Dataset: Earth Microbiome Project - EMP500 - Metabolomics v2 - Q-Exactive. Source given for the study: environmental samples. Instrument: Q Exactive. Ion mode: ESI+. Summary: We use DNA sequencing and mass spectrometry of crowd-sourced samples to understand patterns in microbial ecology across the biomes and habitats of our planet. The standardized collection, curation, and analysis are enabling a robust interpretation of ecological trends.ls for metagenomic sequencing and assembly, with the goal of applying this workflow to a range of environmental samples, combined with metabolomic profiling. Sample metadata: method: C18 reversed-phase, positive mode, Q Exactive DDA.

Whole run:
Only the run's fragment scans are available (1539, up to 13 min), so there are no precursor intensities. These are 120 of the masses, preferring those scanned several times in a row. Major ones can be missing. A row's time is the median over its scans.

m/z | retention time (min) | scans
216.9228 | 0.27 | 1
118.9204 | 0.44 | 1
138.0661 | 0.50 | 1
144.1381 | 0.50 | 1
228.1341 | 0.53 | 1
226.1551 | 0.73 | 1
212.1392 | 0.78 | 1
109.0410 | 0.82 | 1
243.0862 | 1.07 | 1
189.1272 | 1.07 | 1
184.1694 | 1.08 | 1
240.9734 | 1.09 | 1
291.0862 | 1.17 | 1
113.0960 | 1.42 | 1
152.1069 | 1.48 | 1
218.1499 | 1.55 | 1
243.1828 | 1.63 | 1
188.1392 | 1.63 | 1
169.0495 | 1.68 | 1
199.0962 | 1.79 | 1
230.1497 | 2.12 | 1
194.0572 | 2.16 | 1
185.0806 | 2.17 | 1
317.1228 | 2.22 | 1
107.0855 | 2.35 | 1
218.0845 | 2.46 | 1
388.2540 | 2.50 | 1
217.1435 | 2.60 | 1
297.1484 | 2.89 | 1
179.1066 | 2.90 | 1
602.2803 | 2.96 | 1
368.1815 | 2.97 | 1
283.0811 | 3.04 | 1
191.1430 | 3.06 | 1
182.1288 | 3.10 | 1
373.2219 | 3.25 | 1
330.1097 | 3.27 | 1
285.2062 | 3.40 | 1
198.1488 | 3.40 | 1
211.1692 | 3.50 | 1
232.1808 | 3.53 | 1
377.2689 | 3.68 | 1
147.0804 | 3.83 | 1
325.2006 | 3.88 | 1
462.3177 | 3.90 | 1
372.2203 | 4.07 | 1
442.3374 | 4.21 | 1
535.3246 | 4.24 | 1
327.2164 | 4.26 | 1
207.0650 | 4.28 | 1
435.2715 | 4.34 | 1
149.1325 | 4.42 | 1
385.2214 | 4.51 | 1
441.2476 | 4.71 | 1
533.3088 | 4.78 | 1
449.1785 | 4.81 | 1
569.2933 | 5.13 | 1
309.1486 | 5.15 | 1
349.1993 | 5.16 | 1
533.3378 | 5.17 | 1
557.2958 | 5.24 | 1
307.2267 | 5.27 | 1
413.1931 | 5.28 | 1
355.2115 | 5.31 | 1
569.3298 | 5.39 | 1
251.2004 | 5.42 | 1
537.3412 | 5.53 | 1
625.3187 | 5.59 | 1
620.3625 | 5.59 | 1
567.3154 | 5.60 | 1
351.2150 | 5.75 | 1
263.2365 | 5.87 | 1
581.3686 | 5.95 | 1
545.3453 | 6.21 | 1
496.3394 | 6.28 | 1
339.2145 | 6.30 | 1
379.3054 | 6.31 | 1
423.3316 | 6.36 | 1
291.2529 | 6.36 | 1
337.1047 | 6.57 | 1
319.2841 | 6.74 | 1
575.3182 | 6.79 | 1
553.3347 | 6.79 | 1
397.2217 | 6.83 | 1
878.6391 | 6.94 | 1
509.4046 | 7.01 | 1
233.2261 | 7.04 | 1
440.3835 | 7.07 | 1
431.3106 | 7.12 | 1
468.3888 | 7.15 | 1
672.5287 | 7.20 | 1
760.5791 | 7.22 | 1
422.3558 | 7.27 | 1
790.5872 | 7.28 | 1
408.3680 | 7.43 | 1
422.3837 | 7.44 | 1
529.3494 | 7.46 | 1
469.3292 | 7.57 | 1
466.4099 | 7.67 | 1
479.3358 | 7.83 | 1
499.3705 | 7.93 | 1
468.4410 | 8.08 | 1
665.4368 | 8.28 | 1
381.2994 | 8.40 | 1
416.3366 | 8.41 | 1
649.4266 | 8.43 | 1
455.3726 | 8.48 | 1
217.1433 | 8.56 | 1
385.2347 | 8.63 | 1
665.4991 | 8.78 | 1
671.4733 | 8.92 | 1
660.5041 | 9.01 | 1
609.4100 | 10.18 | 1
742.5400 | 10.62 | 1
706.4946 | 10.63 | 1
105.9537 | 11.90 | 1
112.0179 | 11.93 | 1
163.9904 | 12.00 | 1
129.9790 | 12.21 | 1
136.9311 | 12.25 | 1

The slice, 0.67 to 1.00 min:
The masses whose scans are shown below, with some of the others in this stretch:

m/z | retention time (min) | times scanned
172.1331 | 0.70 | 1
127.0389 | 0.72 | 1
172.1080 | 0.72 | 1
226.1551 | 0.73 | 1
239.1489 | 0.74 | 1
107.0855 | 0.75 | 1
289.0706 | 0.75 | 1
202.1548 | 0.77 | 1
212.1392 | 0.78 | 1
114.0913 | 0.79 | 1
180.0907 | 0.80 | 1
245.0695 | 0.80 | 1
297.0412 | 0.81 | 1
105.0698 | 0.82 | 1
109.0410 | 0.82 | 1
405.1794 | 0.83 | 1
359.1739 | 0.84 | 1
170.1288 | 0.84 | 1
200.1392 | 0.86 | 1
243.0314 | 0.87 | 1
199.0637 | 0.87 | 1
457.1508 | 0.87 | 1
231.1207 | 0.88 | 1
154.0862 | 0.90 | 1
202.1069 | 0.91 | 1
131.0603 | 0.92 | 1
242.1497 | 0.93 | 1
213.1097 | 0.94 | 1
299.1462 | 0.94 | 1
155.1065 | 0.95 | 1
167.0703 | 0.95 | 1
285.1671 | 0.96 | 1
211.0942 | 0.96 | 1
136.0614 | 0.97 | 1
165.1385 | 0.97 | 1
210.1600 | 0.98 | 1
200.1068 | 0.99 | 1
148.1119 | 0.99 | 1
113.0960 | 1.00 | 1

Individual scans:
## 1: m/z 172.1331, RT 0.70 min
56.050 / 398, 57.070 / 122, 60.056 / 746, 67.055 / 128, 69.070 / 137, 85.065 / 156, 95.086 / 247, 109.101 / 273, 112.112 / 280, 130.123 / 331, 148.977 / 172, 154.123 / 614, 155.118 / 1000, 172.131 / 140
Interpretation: The ion is C9H18NO2+. Confidence 0.94.
Peak formulas, by exact mass: 56.050 = C3H6N+ | 57.070 = C4H9+ | 67.055 = C5H7+ | 69.070 = C5H9+ | 85.065 = C5H9O+ (C4H9NO lost) | 95.086 = C7H11+ (C2H7NO2 lost) | 109.101 = C8H13+ (CH5NO2 lost) | 112.112 = C7H14N+ (C2H4O2 lost) | 130.123 = C7H16NO+ (C2H2O lost) | 154.123 = C9H16NO+ (H2O lost)

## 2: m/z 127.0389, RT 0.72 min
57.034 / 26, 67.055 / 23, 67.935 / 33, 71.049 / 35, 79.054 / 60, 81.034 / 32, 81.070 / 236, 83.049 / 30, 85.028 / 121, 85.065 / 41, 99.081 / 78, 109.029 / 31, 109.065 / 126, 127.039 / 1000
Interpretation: The ion is C6H7O3+.

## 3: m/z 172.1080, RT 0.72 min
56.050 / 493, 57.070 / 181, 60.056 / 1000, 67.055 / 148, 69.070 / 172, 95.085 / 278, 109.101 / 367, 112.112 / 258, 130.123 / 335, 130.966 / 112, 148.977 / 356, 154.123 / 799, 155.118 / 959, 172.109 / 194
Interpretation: Likely formula C7H13N3O2 ([M+H]+, ion C7H14N3O2+).

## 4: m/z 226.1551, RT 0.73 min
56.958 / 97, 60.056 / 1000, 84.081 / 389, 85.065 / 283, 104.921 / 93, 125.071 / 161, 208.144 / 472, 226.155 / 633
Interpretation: Likely formula C11H19N3O2 ([M+H]+, ion C11H20N3O2+). Confidence 0.85.
Ranked candidates for C11H19N3O2 [M+H]+: C=CCCC(=O)NC(=N)NC(=O)CC(C)C, p=50% | other, p=50%
Peak formulas, by exact mass: 84.081 = C5H10N+ | 85.065 = C5H9O+ | 125.071 = C6H9N2O+ | 208.144 = C11H18N3O+ (H2O lost) | 226.155 = C11H20N3O2+ (precursor)

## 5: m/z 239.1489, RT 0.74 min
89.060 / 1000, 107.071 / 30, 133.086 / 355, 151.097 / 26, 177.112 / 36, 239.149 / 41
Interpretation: Likely pentaethylene glycol, OCCOCCOCCOCCOCCO (C10H22O6, [M+H]+). Confidence 0.90. Class: Organooxygen compounds.
Ranked candidates for C10H22O6 [M+H]+: pentaethylene glycol, OCCOCCOCCOCCOCCO, p=90% | other, p=10%
Peak formulas, by exact mass: 89.060 = C4H9O2+ (*CCOCCO) | 133.086 = C6H13O3+ (*CCOCCOCCO) | 239.149 = C10H23O6+ (precursor)

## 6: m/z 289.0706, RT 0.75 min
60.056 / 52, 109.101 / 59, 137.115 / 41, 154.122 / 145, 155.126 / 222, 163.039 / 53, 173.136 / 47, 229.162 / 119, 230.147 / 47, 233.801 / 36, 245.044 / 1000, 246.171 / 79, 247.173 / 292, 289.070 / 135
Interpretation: Ion formula probably C15H13O6+. Confidence 0.79.
Ranked candidates for C15H12O6 [M+H]+: Methylswertianin, COc1cc(O)c2c(=O)c3c(O)c(OC)ccc3oc2c1, p=11% | 5,6,7-trimethoxybenzo[f][1]benzofuran-4,9-dione, COc1cc2c(c(OC)c1OC)C(=O)c1ccoc1C2=O, p=5% | other, p=84%
Peak formulas, by exact mass: 163.039 = C9H7O3+ | 245.044 = C13H9O5+ (C2H4O lost) | 289.070 = C15H13O6+ (precursor)

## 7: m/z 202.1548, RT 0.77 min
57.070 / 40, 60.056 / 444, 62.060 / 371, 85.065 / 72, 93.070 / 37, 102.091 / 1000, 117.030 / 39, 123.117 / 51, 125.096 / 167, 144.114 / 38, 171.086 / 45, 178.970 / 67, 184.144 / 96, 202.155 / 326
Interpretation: Likely formula C9H19N3O2 ([M+H]+, ion C9H20N3O2+). Confidence 0.88.
Peak formulas, by exact mass: 57.070 = C4H9+ | 62.060 = C2H8NO+ | 85.065 = C5H9O+ | 102.091 = C5H12NO+ | 125.096 = C8H13O+ (CH7N3O lost) | 184.144 = C9H18N3O+ (H2O lost) | 202.155 = C9H20N3O2+ (precursor)

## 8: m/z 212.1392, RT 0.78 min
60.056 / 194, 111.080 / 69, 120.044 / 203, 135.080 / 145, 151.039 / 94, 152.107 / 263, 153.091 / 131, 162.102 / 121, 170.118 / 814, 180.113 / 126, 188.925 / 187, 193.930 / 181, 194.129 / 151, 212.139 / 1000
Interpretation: The ion is C10H18N3O2+. Confidence 0.99.
Peak formulas, by exact mass: 111.080 = C7H11O+ | 120.044 = C7H6NO+ | 135.080 = C9H11O+ (CH7N3O lost) | 152.107 = C9H14NO+ (CH4N2O lost) | 153.091 = C9H13O2+ (CH5N3 lost) | 162.102 = C9H12N3+ | 170.118 = C9H16NO2+ (CH2N2 lost) | 180.113 = C9H14N3O+ (CH4O lost) | 194.129 = C10H16N3O+ (H2O lost) | 212.139 = C10H18N3O2+ (precursor)

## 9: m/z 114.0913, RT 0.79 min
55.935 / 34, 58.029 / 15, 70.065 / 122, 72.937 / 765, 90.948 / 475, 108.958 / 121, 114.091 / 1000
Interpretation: Ion formula probably C6H12NO+. Some main peaks are unassigned, so the spectrum may be mixed.

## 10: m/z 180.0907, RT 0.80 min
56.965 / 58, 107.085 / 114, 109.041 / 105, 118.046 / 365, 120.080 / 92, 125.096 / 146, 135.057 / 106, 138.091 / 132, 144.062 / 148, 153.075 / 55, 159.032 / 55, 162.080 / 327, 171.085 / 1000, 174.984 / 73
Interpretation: Mass differences fit H2O to 162.080. By mass alone: 138.091 C8H12NO+, 120.080 C8H10N+, 107.085 C8H11+.

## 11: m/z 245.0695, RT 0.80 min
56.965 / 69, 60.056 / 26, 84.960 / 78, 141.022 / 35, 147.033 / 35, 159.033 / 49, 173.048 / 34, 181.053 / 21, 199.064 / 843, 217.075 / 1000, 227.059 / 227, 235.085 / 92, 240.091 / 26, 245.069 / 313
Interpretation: Likely metal adduct ion. Confidence 0.85.

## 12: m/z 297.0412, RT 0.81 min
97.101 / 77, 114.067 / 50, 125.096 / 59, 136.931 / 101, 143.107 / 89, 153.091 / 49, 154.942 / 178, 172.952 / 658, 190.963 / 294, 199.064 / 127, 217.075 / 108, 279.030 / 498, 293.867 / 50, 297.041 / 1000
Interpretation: Mass differences fit H2O to 279.030, HPO3 to 217.075, H3PO4 to 199.064.

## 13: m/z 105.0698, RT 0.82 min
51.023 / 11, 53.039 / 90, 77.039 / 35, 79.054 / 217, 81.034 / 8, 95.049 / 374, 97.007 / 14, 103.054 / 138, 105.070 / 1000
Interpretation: The ion is C8H9+.

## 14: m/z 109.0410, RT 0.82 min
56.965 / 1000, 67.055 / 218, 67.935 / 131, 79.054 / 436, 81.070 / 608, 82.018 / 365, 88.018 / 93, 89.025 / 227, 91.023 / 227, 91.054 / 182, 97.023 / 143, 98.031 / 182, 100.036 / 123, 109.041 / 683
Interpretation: Unknown.

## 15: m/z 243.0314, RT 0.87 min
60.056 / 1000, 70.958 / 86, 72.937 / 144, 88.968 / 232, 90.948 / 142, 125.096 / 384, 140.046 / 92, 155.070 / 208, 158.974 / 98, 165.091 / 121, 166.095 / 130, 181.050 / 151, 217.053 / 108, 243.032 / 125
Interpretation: By mass alone: 155.070 C8H11O3+.

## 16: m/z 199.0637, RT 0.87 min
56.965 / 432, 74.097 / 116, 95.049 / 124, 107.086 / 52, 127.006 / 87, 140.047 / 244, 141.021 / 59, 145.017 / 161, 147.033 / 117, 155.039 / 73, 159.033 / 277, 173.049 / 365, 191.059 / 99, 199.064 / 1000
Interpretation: By mass alone: 107.086 C8H11+, 95.049 C6H7O+.

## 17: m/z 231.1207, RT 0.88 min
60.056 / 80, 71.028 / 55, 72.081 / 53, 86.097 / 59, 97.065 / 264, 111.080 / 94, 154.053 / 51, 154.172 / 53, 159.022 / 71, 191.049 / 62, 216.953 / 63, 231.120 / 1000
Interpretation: By mass alone: 111.080 C7H11O+, 97.065 C6H9O+.

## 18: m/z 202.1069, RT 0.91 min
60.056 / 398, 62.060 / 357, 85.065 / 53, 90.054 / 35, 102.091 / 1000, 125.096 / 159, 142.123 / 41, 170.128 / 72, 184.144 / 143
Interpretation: Ion formula probably C9H16NO4+. Confidence 0.58.
Peak formulas, by exact mass: 62.060 = C2H8NO+ | 85.065 = C5H9O+ | 102.091 = C5H12NO+ | 125.096 = C8H13O+ (CH3NO3 lost)

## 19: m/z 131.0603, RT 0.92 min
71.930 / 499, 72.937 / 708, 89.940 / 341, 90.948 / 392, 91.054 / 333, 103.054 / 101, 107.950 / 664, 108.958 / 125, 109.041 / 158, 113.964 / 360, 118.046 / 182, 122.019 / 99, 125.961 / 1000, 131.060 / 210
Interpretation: The ion is C8H7N2+. A better scan would help confirm this. Some main peaks are unassigned, so the spectrum may be mixed.

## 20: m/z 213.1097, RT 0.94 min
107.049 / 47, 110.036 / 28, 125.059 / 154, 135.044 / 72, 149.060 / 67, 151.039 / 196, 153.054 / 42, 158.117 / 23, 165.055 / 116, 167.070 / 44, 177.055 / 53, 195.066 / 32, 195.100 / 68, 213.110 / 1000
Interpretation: Ion formula probably C9H18NaO4+. The call may need more than this one scan.

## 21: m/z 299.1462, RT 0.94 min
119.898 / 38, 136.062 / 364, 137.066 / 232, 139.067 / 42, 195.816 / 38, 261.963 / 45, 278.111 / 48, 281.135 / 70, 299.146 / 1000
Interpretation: Mass differences fit H2O to 281.135. By mass alone: 136.062 C5H6N5+. Often a marker: 136.062 (protonated adenine); isomers are possible.

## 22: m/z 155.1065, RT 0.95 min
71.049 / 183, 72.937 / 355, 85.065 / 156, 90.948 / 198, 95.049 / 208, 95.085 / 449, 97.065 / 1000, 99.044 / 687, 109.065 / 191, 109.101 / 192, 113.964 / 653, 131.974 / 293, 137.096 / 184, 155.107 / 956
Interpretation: Likely formula C9H14O2 ([M+H]+, ion C9H15O2+). Confidence 0.86.
Peak formulas, by exact mass: 71.049 = C4H7O+ (C5H8O lost) | 85.065 = C5H9O+ (C4H6O lost) | 95.049 = C6H7O+ (C3H8O lost) | 95.085 = C7H11+ (C2H4O2 lost) | 97.065 = C6H9O+ (C3H6O lost) | 99.044 = C5H7O2+ (C4H8 lost) | 109.065 = C7H9O+ (C2H6O lost) | 109.101 = C8H13+ (CH2O2 lost) | 137.096 = C9H13O+ (H2O lost) | 155.107 = C9H15O2+ (precursor)

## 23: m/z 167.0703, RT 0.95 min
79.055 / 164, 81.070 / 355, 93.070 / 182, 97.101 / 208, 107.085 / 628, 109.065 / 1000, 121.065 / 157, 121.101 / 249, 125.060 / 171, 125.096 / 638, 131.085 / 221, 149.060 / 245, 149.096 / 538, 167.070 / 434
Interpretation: Likely formula C9H10O3 ([M+H]+, ion C9H11O3+). Confidence 0.80.
Peak formulas, by exact mass: 79.055 = C6H7+ (C3H4O3 lost) | 81.070 = C6H9+ (C3H2O3 lost) | 93.070 = C7H9+ (C2H2O3 lost) | 109.065 = C7H9O+ (C2H2O2 lost) | 121.065 = C8H9O+ (CH2O2 lost) | 125.060 = C7H9O2+ (C2H2O lost) | 149.060 = C9H9O2+ (H2O lost) | 167.070 = C9H11O3+ (precursor)

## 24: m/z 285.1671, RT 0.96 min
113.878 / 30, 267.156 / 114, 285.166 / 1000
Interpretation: Ion formula probably C13H26NaO5+. A better scan would help confirm this. Confidence 0.82.
Peak formulas, by exact mass: 267.156 = C13H24NaO4+ (H2O lost) | 285.166 = C13H26NaO5+ (precursor)

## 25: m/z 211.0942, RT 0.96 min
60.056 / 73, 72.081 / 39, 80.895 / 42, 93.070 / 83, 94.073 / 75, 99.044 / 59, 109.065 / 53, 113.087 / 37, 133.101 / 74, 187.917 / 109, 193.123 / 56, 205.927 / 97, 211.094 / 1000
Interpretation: Ion formula probably C9H16NaO4+. Another ion of the same compound would help confirm this.

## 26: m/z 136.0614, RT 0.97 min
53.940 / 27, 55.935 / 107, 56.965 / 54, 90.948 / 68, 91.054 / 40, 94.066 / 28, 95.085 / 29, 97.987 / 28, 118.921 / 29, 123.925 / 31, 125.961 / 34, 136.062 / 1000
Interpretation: Ion formula probably C5H6N5+. A better scan would help confirm this.

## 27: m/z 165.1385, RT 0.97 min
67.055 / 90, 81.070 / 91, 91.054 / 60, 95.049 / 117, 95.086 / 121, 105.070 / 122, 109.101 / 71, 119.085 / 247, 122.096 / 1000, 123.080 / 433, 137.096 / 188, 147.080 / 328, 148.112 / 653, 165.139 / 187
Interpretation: The ion is C10H17N2+. Confidence 0.99.
Peak formulas, by exact mass: 67.055 = C5H7+ (C5H10N2 lost) | 81.070 = C6H9+ (C4H8N2 lost) | 91.054 = C7H7+ (C3H10N2 lost) | 95.086 = C7H11+ (C3H6N2 lost) | 105.070 = C8H9+ (C2H8N2 lost) | 109.101 = C8H13+ (C2H4N2 lost) | 119.085 = C9H11+ (CH6N2 lost) | 122.096 = C8H12N+ (C2H5N lost) | 148.112 = C10H14N+ (NH3 lost) | 165.139 = C10H17N2+ (precursor)

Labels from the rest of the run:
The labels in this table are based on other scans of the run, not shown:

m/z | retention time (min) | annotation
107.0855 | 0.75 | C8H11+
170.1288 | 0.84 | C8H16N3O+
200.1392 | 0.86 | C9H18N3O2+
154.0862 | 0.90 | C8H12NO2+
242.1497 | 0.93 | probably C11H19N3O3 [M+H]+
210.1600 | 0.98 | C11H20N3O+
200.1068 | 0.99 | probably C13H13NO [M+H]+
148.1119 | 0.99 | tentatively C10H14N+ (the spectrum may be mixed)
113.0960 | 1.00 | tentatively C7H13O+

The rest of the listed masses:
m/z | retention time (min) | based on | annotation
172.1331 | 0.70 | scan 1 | C9H18NO2+
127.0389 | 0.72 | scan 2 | probably C6H7O3+
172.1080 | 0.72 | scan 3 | probably C7H13N3O2 [M+H]+
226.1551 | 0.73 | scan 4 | probably C11H19N3O2 [M+H]+
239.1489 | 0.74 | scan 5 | likely pentaethylene glycol, C10H22O6 [M+H]+, usually a lab contaminant
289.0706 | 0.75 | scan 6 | tentatively C15H13O6+
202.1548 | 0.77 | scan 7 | probably C9H19N3O2 [M+H]+
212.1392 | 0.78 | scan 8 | C10H18N3O2+
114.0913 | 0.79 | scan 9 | tentatively C6H12NO+ (the spectrum may be mixed)
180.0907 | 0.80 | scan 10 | unknown
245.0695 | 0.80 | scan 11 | probably a metal adduct ion
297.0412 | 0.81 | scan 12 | unknown
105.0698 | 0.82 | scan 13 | probably C8H9+
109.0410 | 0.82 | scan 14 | unknown
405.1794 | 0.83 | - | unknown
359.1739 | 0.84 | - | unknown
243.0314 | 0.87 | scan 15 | unknown
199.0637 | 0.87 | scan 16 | unknown
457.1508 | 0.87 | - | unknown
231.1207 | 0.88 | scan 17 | unknown
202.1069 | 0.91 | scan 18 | tentatively C9H16NO4+
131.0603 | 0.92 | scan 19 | probably C8H7N2+ (the spectrum may be mixed)
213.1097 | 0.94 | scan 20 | tentatively C9H18NaO4+
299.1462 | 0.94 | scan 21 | unknown
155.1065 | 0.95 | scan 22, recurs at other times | probably C9H14O2 [M+H]+ (perhaps background, or a peak's tail)
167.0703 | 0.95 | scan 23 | probably C9H10O3 [M+H]+
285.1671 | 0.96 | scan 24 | tentatively C13H26NaO5+
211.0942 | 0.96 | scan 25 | tentatively C9H16NaO4+
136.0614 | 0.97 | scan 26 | tentatively C5H6N5+
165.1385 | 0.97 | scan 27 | C10H17N2+